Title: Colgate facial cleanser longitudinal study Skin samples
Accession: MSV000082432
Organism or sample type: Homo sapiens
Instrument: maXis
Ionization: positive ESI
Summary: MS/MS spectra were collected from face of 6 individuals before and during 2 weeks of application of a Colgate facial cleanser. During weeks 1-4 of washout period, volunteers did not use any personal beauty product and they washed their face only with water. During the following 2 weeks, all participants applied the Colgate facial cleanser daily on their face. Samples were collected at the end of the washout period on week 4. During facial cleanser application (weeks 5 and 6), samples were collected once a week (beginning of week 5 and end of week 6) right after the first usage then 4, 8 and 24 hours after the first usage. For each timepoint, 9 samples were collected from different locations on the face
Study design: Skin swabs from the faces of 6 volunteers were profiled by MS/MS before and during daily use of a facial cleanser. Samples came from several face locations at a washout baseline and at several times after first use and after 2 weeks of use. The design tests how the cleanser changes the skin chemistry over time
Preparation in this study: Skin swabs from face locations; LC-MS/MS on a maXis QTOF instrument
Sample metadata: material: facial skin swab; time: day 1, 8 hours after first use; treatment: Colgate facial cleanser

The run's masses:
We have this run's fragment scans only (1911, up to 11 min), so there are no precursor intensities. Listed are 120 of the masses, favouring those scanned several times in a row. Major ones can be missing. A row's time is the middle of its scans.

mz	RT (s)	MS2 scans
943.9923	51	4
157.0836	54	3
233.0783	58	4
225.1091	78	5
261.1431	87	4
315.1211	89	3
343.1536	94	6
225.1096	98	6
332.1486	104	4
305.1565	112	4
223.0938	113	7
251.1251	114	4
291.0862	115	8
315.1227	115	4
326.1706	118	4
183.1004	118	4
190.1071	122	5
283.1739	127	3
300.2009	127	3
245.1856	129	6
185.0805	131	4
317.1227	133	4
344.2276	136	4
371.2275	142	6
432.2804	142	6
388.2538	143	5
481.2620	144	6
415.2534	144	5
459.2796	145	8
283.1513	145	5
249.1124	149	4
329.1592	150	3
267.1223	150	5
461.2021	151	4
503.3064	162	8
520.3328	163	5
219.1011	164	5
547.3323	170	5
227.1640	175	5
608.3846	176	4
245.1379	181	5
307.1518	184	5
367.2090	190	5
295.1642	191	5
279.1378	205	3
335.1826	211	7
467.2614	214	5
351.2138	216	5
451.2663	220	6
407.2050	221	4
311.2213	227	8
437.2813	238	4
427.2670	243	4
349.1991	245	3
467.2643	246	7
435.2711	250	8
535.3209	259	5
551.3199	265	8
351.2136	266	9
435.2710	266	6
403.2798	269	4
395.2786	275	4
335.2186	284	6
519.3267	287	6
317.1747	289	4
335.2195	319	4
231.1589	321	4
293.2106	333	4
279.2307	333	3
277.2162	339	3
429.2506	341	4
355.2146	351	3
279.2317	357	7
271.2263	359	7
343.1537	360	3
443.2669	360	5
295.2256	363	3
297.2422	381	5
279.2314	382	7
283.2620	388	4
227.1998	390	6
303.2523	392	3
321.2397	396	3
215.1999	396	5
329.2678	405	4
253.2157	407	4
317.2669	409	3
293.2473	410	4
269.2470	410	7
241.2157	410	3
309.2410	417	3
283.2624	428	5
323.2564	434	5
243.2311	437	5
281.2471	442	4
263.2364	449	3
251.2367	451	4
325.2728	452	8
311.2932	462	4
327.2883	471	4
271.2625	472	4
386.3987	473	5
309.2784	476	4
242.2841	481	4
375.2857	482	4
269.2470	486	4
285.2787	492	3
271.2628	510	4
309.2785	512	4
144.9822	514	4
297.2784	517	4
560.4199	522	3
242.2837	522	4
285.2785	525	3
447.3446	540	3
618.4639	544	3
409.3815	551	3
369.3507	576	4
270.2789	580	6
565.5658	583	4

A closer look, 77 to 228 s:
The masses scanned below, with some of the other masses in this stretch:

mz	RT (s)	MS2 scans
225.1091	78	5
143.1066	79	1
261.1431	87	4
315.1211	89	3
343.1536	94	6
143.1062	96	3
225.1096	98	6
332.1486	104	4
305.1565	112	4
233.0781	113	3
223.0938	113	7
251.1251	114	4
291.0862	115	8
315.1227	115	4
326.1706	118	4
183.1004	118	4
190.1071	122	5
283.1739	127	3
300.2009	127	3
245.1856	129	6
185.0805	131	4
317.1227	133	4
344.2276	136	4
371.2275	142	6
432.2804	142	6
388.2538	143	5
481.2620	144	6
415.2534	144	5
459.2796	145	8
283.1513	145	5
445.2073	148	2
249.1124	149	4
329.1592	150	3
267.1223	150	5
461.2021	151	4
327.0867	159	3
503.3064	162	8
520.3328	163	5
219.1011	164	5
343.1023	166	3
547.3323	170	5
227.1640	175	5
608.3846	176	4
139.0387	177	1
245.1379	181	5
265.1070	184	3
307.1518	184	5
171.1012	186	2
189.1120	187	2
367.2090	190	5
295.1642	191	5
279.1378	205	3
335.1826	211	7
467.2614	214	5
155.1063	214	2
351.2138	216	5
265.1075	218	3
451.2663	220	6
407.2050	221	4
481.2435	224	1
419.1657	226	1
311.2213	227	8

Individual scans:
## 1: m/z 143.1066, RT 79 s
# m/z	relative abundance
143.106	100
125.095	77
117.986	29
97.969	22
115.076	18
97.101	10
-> Ion C8H15O2+, likely [M+H]+ of C8H14O2; structure open.
Ranked candidates for C8H14O2 [M+H]+:
CCCC1CCCC(=O)O1 0.35
2,4-dimethyl-5-oxohexanal, CC(=O)C(C)CC(C)C=O 0.16
6,7-dimethyloxepan-2-one, CC1CCCC(=O)OC1C 0.06
gamma-Octanolactone, CCCCC1CCC(=O)O1 0.04
none of these 0.39
Assigned peaks:
97.101: C7H13+
115.076: C6H11O2+
125.095: C8H13O+
143.106: C8H15O2+ (precursor)

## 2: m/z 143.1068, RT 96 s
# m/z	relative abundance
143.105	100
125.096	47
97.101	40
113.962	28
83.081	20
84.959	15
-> Ion C8H15O2+, likely [M+H]+ of C8H14O2; structure open.
Ranked candidates for C8H14O2 [M+H]+:
CCCC1CCCC(=O)O1 0.35
Cyclohexylacetic acid, O=C(O)CC1CCCCC1 0.07
4-butyl-2-methylidene-1,3-dioxolane, C=C1OCC(CCCC)O1 0.05
gamma-Octanolactone, CCCCC1CCC(=O)O1 0.05
none of these 0.48
Assigned peaks:
97.101: C7H13+
125.096: C8H13O+
143.105: C8H15O2+ (precursor)

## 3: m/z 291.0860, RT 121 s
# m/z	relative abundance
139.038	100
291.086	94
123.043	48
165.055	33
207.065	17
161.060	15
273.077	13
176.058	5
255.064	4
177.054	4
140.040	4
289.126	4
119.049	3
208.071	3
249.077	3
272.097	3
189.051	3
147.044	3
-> C15H14O6, seen as [M+H]+. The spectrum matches epicatechin, Oc1cc(O)c2c(c1)OC(c1ccc(O)c(O)c1)C(O)C2 (MSI level 2). Alternative with the same formula: 3`,4,4`,5,7-Pentahydroxyflavan (Oc1cc(O)c2c(c1)OC(c1ccc(O)c(O)c1)CC2O).
Assigned peaks:
119.049: C8H7O+
123.043: C7H7O2+
139.038: C7H7O3+
147.044: C9H7O2+
161.060: C10H9O2+
165.055: C9H9O3+
177.054: C10H9O3+
207.065: C11H11O4+
249.077: C13H13O5+
273.077: C15H13O5+
291.086: C15H15O6+ (precursor)

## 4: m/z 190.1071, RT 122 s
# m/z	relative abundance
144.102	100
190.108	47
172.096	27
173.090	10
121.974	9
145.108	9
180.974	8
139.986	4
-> The ion is C8H16NO4+.
Assigned peaks:
144.102: C7H14NO2+
172.096: C8H14NO3+
190.108: C8H16NO4+ (precursor)

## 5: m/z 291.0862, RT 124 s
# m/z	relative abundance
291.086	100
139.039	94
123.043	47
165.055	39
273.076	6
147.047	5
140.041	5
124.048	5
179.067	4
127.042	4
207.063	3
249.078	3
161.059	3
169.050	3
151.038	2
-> Level 2: epicatechin | C15H14O6 | [M+H]+ | Oc1cc(O)c2c(c1)OC(c1ccc(O)c(O)c1)C(O)C2 The isomer 3`,4,4`,5,7-Pentahydroxyflavan (Oc1cc(O)c2c(c1)OC(c1ccc(O)c(O)c1)CC2O) fits about as well.
Assigned peaks:
123.043: C7H7O2+
139.039: C7H7O3+
151.038: C8H7O3+
161.059: C10H9O2+
165.055: C9H9O3+
169.050: C8H9O4+
273.076: C15H13O5+
291.086: C15H15O6+ (precursor)

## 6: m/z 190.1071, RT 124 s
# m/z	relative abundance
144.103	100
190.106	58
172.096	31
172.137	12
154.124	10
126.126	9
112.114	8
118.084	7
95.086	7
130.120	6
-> The ion is C8H16NO4+.
Assigned peaks:
95.086: C7H11+
144.103: C7H14NO2+
172.096: C8H14NO3+
190.106: C8H16NO4+ (precursor)

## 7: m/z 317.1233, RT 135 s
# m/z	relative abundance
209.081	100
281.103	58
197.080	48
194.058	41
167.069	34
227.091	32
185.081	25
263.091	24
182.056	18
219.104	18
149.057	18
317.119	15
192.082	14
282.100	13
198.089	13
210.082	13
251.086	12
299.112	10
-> The ion is C14H21O8+. May be an in-source fragment.
Assigned peaks:
167.069: C9H11O3+
185.081: C9H13O4+
197.080: C10H13O4+
209.081: C11H13O4+
227.091: C11H15O5+
263.091: C14H15O5+
281.103: C14H17O6+
299.112: C14H19O7+

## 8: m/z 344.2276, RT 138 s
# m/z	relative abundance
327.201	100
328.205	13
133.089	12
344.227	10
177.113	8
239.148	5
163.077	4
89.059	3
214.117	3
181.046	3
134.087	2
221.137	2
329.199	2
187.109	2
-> C14H30O8, seen as [M+NH4]+; assigned to heptaethylene glycol, OCCOCCOCCOCCOCCOCCOCCO. Class: Organooxygen compounds.
Ranked candidates for C14H30O8 [M+NH4]+:
heptaethylene glycol, OCCOCCOCCOCCOCCOCCOCCO 0.94
none of these 0.06
Assigned peaks:
239.148: C10H23O6+ (piece *OCCOCCOCCOCCOCCO)
327.201: C14H31O8+
344.227: C14H34NO8+ (precursor)

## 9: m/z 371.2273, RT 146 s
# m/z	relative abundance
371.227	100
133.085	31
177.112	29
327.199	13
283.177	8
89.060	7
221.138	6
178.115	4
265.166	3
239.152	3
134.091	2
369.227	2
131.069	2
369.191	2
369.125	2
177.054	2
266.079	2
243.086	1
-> The ion is C16H35O9+. Class: Organooxygen compounds.
Assigned peaks:
89.060: C4H9O2+
133.085: C6H13O3+
177.054: C10H9O3+
177.112: C8H17O4+
221.138: C10H21O5+
265.166: C12H25O6+
283.177: C12H27O7+
327.199: C14H31O8+
371.227: C16H35O9+ (precursor)

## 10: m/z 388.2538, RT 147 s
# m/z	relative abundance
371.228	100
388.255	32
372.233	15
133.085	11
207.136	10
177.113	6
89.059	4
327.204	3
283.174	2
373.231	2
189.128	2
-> Likely Octaethylene glycol, OCCOCCOCCOCCOCCOCCOCCOCCO (C16H34O9, [M+NH4]+).
Ranked candidates for C16H34O9 [M+NH4]+:
Octaethylene glycol, OCCOCCOCCOCCOCCOCCOCCOCCO 0.88
none of these 0.12
Assigned peaks:
89.059: C4H9O2+ (piece *CCOCCO)
133.085: C6H13O3+ (piece *CCOCCOCCO)
177.113: C8H17O4+ (piece *CCOCCOCCOCCO)
207.136: C13H19O2+
371.228: C16H35O9+
388.255: C16H38NO9+ (precursor)

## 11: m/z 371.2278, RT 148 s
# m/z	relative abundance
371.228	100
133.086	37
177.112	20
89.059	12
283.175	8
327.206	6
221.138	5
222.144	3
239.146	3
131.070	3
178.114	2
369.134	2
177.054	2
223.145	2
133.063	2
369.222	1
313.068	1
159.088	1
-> Comes out with scan 10, and together they fit one molecule, C16H34O9, as [M+NH4]+ there and [M+H]+ here. That would make the ion C16H35O9+.
Assigned peaks:
89.059: C4H9O2+
131.070: C6H11O3+
133.086: C6H13O3+
177.054: C10H9O3+
177.112: C8H17O4+
221.138: C10H21O5+
283.175: C12H27O7+
371.228: C16H35O9+ (precursor)

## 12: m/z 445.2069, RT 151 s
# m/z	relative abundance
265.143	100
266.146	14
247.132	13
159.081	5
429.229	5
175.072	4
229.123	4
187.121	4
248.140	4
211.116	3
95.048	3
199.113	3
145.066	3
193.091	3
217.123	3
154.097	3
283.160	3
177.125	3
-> [M+H]+ of C21H32O10; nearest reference CC(C=CC1(O)C2(C)COC1(C)CC(OC1OC(CO)C(O)C(O)C1O)C2)=CC(=O)O, or a close isomer.
Assigned peaks:
199.113: C14H15O+
211.116: C8H19O6+
217.123: C14H17O2+
229.123: C15H17O2+
247.132: C15H19O3+
265.143: C15H21O4+

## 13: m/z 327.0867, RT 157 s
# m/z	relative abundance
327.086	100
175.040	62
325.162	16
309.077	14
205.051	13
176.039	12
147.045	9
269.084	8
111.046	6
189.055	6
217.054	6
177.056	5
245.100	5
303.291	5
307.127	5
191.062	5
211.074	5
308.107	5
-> The ion is C18H15O6+.
Assigned peaks:
175.040: C10H7O3+
177.056: C10H9O3+
189.055: C11H9O3+
205.051: C11H9O4+
211.074: C14H11O2+
309.077: C18H13O5+
327.086: C18H15O6+ (precursor)

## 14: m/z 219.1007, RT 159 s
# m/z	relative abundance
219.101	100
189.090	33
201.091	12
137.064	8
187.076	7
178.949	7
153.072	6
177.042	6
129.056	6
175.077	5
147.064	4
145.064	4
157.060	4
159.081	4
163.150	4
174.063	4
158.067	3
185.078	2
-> The ion is C13H15O3+.
Ranked candidates for C13H14O3 [M+H]+:
(4,8-dimethoxynaphthalen-1-yl)methanol, COc1ccc(CO)c2c(OC)cccc12 0.05
4,5-dimethoxytricyclo[6.2.1.02,7]undeca-2,4,6-trien-11-one, COc1cc2c(cc1OC)C1CCC2C1=O 0.04
3,6-dimethoxytricyclo[6.2.1.02,7]undeca-2,4,6-trien-11-one, COc1ccc(OC)c2c1C1CCC2C1=O 0.03
none of these 0.88
Assigned peaks:
129.056: C6H9O3+
145.064: C10H9O+
159.081: C11H11O+
175.077: C11H11O2+
187.076: C12H11O2+
189.090: C12H13O2+
201.091: C13H13O2+
219.101: C13H15O3+ (precursor)

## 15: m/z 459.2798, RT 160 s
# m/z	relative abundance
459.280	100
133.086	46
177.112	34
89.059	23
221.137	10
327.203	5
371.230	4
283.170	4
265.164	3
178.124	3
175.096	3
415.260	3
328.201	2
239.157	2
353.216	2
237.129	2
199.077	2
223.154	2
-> Level 3: C20H42O11 | [M+H]+ | decaethylene glycol or isomer | OCCOCCOCCOCCOCCOCCOCCOCCOCCOCCO.
Assigned peaks:
89.059: C4H9O2+
133.086: C6H13O3+
175.096: C8H15O4+
177.112: C8H17O4+
221.137: C10H21O5+
223.154: C10H23O5+
265.164: C12H25O6+
327.203: C14H31O8+
353.216: C16H33O8+
371.230: C16H35O9+
459.280: C20H43O11+ (precursor)

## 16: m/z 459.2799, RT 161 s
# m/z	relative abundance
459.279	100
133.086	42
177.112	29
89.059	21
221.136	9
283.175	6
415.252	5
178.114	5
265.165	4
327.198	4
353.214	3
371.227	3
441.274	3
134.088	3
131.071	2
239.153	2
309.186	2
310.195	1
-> Level 2: decaethylene glycol | C20H42O11 | [M+H]+ | OCCOCCOCCOCCOCCOCCOCCOCCOCCOCCO.
Assigned peaks:
89.059: C4H9O2+ (piece *CCOCCO)
131.071: C6H11O3+
133.086: C6H13O3+ (piece *CCOCCOCCO)
177.112: C8H17O4+ (piece *CCOCCOCCOCCO)
265.165: C12H25O6+ (piece *CCOCCOCCOCCOCCOCCO)
283.175: C12H27O7+ (piece *OCCOCCOCCOCCOCCOCCO)
353.214: C16H33O8+ (piece *CCOCCOCCOCCOCCOCCOCCOCCO)
371.227: C16H35O9+ (piece *OCCOCCOCCOCCOCCOCCOCCOCCO)
415.252: C18H39O10+
459.279: C20H43O11+ (precursor)

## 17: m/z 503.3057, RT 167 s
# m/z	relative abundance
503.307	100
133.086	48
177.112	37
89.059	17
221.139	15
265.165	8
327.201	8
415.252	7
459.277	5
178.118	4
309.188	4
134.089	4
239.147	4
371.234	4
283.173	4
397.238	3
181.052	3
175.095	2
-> C22H46O12, [M+H]+: undecaethylene glycol or an isomer (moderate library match). OCCOCCOCCOCCOCCOCCOCCOCCOCCOCCOCCO.
Assigned peaks:
89.059: C4H9O2+
133.086: C6H13O3+
175.095: C8H15O4+
177.112: C8H17O4+
221.139: C10H21O5+
239.147: C10H23O6+
265.165: C12H25O6+
283.173: C12H27O7+
327.201: C14H31O8+
503.307: C22H47O12+ (precursor)

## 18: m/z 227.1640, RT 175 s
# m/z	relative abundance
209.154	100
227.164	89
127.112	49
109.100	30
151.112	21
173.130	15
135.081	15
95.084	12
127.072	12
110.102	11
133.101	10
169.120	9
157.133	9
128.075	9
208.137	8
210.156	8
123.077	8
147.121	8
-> Ion C13H23O3+, likely [M+H]+ of C13H22O3; structure open.
Assigned peaks:
95.084: C7H11+
109.100: C8H13+
127.112: C8H15O+
133.101: C10H13+
151.112: C10H15O+
209.154: C13H21O2+
227.164: C13H23O3+ (precursor)

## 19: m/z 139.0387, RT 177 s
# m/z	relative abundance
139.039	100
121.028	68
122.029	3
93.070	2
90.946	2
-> The ion is C7H7O3+. May be an in-source fragment.
Assigned peaks:
121.028: C7H5O2+
139.039: C7H7O3+ (precursor)

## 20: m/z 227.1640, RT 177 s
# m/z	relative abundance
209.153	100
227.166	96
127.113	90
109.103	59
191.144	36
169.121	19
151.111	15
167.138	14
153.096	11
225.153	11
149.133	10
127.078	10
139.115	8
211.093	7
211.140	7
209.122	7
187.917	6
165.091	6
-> Ion C13H23O3+, likely [M+H]+ of C13H22O3; structure open.
Assigned peaks:
127.113: C8H15O+
149.133: C11H17+
151.111: C10H15O+
165.091: C10H13O2+
169.121: C10H17O2+
191.144: C13H19O+
209.153: C13H21O2+
227.166: C13H23O3+ (precursor)

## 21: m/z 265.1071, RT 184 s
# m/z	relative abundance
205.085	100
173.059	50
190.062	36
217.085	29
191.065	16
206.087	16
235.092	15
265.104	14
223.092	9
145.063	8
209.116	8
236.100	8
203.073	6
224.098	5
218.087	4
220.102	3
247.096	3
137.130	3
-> The ion is C14H17O5+.
Assigned peaks:
145.063: C10H9O+
173.059: C11H9O2+
205.085: C12H13O3+
209.116: C12H17O3+
217.085: C13H13O3+
265.104: C14H17O5+ (precursor)

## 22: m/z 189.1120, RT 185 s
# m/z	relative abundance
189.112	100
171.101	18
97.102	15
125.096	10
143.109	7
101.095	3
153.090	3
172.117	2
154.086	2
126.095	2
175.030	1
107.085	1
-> Neutral formula C9H16O4 ([M+H]+); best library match Azelaic acid, SMILES O=C(O)CCCCCCCC(=O)O. Shorthand FA 9:1;O2.
Assigned peaks:
107.085: C8H11+
125.096: C8H13O+
153.090: C9H13O2+
171.101: C9H15O3+
189.112: C9H17O4+ (precursor)

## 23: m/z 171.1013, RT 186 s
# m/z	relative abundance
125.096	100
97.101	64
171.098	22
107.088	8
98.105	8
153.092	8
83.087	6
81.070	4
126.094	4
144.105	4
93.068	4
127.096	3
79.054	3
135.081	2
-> Appears at about the same time as scan 22, and the two masses fit one molecule, C9H16O4, as [M+H]+ there and [M+H-H2O]+ here. The ion is then C9H15O3+.
Assigned peaks:
81.070: C6H9+
97.101: C7H13+
125.096: C8H13O+
153.092: C9H13O2+

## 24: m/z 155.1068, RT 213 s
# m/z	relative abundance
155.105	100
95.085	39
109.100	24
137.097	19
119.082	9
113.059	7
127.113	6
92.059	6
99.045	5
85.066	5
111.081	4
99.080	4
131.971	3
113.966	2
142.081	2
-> Ion C9H15O2+, likely [M+H]+ of C9H14O2; structure open.
Ranked candidates for C9H14O2 [M+H]+:
Octahydrocoumarin, trans-(-)-, O=C1CCC2CCCCC2O1 0.33
5-pent-1-enyloxolan-2-one, CCCC=CC1CCC(=O)O1 0.18
5-(3-methylbut-1-enyl)oxolan-2-one, CC(C)C=CC1CCC(=O)O1 0.05
5-(2,2-dimethylcyclopropyl)oxolan-2-one, CC1(C)CC1C1CCC(=O)O1 0.03
none of these 0.41
Assigned peaks:
85.066: C5H9O+
95.085: C7H11+
99.080: C6H11O+
109.100: C8H13+
111.081: C7H11O+
113.059: C6H9O2+
155.105: C9H15O2+ (precursor)

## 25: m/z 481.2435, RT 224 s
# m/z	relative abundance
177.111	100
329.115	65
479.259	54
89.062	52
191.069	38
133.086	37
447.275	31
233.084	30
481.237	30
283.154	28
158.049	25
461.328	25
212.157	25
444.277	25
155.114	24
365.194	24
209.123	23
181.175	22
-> Unknown.

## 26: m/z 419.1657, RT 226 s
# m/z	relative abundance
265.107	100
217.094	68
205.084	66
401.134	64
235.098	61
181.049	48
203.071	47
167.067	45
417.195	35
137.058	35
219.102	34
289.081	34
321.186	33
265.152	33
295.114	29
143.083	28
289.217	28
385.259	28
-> Best ion formula, uncertain: C22H27O8+. This scan alone may not settle the call. Much of the strong signal is not assigned to this ion.

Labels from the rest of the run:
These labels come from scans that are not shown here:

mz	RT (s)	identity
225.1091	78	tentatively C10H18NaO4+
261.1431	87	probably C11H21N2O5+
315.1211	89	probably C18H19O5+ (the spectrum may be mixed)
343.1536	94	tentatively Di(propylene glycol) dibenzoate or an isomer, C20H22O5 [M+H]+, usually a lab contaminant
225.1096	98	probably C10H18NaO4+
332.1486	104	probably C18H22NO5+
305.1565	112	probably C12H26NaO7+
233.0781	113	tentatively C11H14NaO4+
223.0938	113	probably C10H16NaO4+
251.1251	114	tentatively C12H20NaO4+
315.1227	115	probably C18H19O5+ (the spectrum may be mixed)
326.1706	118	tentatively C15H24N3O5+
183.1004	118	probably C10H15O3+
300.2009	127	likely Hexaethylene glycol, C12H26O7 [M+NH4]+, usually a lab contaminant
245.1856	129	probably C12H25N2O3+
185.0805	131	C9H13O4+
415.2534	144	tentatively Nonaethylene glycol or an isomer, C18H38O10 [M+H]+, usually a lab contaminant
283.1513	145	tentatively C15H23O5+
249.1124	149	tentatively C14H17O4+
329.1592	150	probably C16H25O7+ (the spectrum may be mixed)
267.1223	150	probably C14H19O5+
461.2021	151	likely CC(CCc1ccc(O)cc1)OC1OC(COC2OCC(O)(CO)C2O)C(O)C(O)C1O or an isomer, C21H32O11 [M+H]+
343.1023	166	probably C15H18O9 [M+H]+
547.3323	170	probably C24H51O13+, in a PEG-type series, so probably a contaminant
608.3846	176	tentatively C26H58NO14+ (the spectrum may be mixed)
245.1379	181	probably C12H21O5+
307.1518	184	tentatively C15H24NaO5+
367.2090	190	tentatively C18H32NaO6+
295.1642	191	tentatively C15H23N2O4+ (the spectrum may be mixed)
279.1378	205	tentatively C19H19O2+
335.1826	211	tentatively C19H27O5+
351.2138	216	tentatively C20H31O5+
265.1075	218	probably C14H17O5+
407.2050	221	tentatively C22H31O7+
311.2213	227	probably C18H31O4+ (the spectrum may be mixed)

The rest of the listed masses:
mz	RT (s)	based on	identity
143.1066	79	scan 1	probably C8H14O2 [M+H]+
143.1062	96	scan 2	probably C8H14O2 [M+H]+
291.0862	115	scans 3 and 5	putatively epicatechin or an isomer, C15H14O6 [M+H]+
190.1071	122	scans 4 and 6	C8H16NO4+
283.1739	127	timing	probably [M+H]+ of the molecule that gives 300.2009 (likely Hexaethylene glycol), usually a lab contaminant
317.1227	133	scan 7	C14H21O8+
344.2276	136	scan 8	heptaethylene glycol, C14H30O8 [M+NH4]+, usually a lab contaminant
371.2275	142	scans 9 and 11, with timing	probably [M+H]+ of the molecule that gives 388.2538 (likely Octaethylene glycol), usually a lab contaminant
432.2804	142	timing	probably [M+NH4]+ of the molecule that gives 415.2534 (tentatively Nonaethylene glycol or an isomer), usually a lab contaminant
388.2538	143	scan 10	likely Octaethylene glycol, C16H34O9 [M+NH4]+, usually a lab contaminant
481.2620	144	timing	probably [M+Na]+ of the molecule that gives 459.2796 (putatively decaethylene glycol), usually a lab contaminant
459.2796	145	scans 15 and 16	putatively decaethylene glycol, C20H42O11 [M+H]+, usually a lab contaminant
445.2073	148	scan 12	tentatively CC(C=CC1(O)C2(C)COC1(C)CC(OC1OC(CO)C(O)C(O)C1O)C2)=CC(=O)O or an isomer, C21H32O10 [M+H]+
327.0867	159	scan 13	C18H15O6+
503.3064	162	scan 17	tentatively undecaethylene glycol or an isomer, C22H46O12 [M+H]+, usually a lab contaminant
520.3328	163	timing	probably [M+NH4]+ of the molecule that gives 503.3064 (tentatively undecaethylene glycol or an isomer), usually a lab contaminant
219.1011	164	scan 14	C13H15O3+
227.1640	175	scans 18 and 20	probably C13H22O3 [M+H]+
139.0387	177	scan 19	C7H7O3+
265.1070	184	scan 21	C14H17O5+
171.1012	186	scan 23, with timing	probably [M+H-H2O]+ of the molecule that gives 189.1120 (putatively Azelaic acid)
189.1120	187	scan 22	putatively Azelaic acid, C9H16O4 [M+H]+
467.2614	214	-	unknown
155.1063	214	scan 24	probably C9H14O2 [M+H]+
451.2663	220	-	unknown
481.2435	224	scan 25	unknown
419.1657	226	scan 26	tentatively C22H27O8+ (the spectrum may be mixed)

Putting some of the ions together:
- At 127 s, 2 masses probably come from one molecule, likely Hexaethylene glycol (C12H26O7), usually a lab contaminant: 300.2009 [M+NH4]+ and 283.1739 [M+H]+.
- At 143 s, 2 masses probably come from one molecule, likely Octaethylene glycol (C16H34O9), usually a lab contaminant: 388.2538 [M+NH4]+ and 371.2275 [M+H]+.
- At 144 s, 2 masses probably come from one molecule, tentatively Nonaethylene glycol or an isomer (C18H38O10), usually a lab contaminant: 415.2534 [M+H]+ and 432.2804 [M+NH4]+.
- At 145 s, 2 masses probably come from one molecule, putatively decaethylene glycol (C20H42O11), usually a lab contaminant: 459.2796 [M+H]+ and 481.2620 [M+Na]+.
- At 162 s, 2 masses probably come from one molecule, tentatively undecaethylene glycol or an isomer (C22H46O12), usually a lab contaminant: 503.3064 [M+H]+ and 520.3328 [M+NH4]+.
- At 187 s, 2 masses probably come from one molecule, putatively Azelaic acid (C9H16O4): 189.1120 [M+H]+ and 171.1012 [M+H-H2O]+.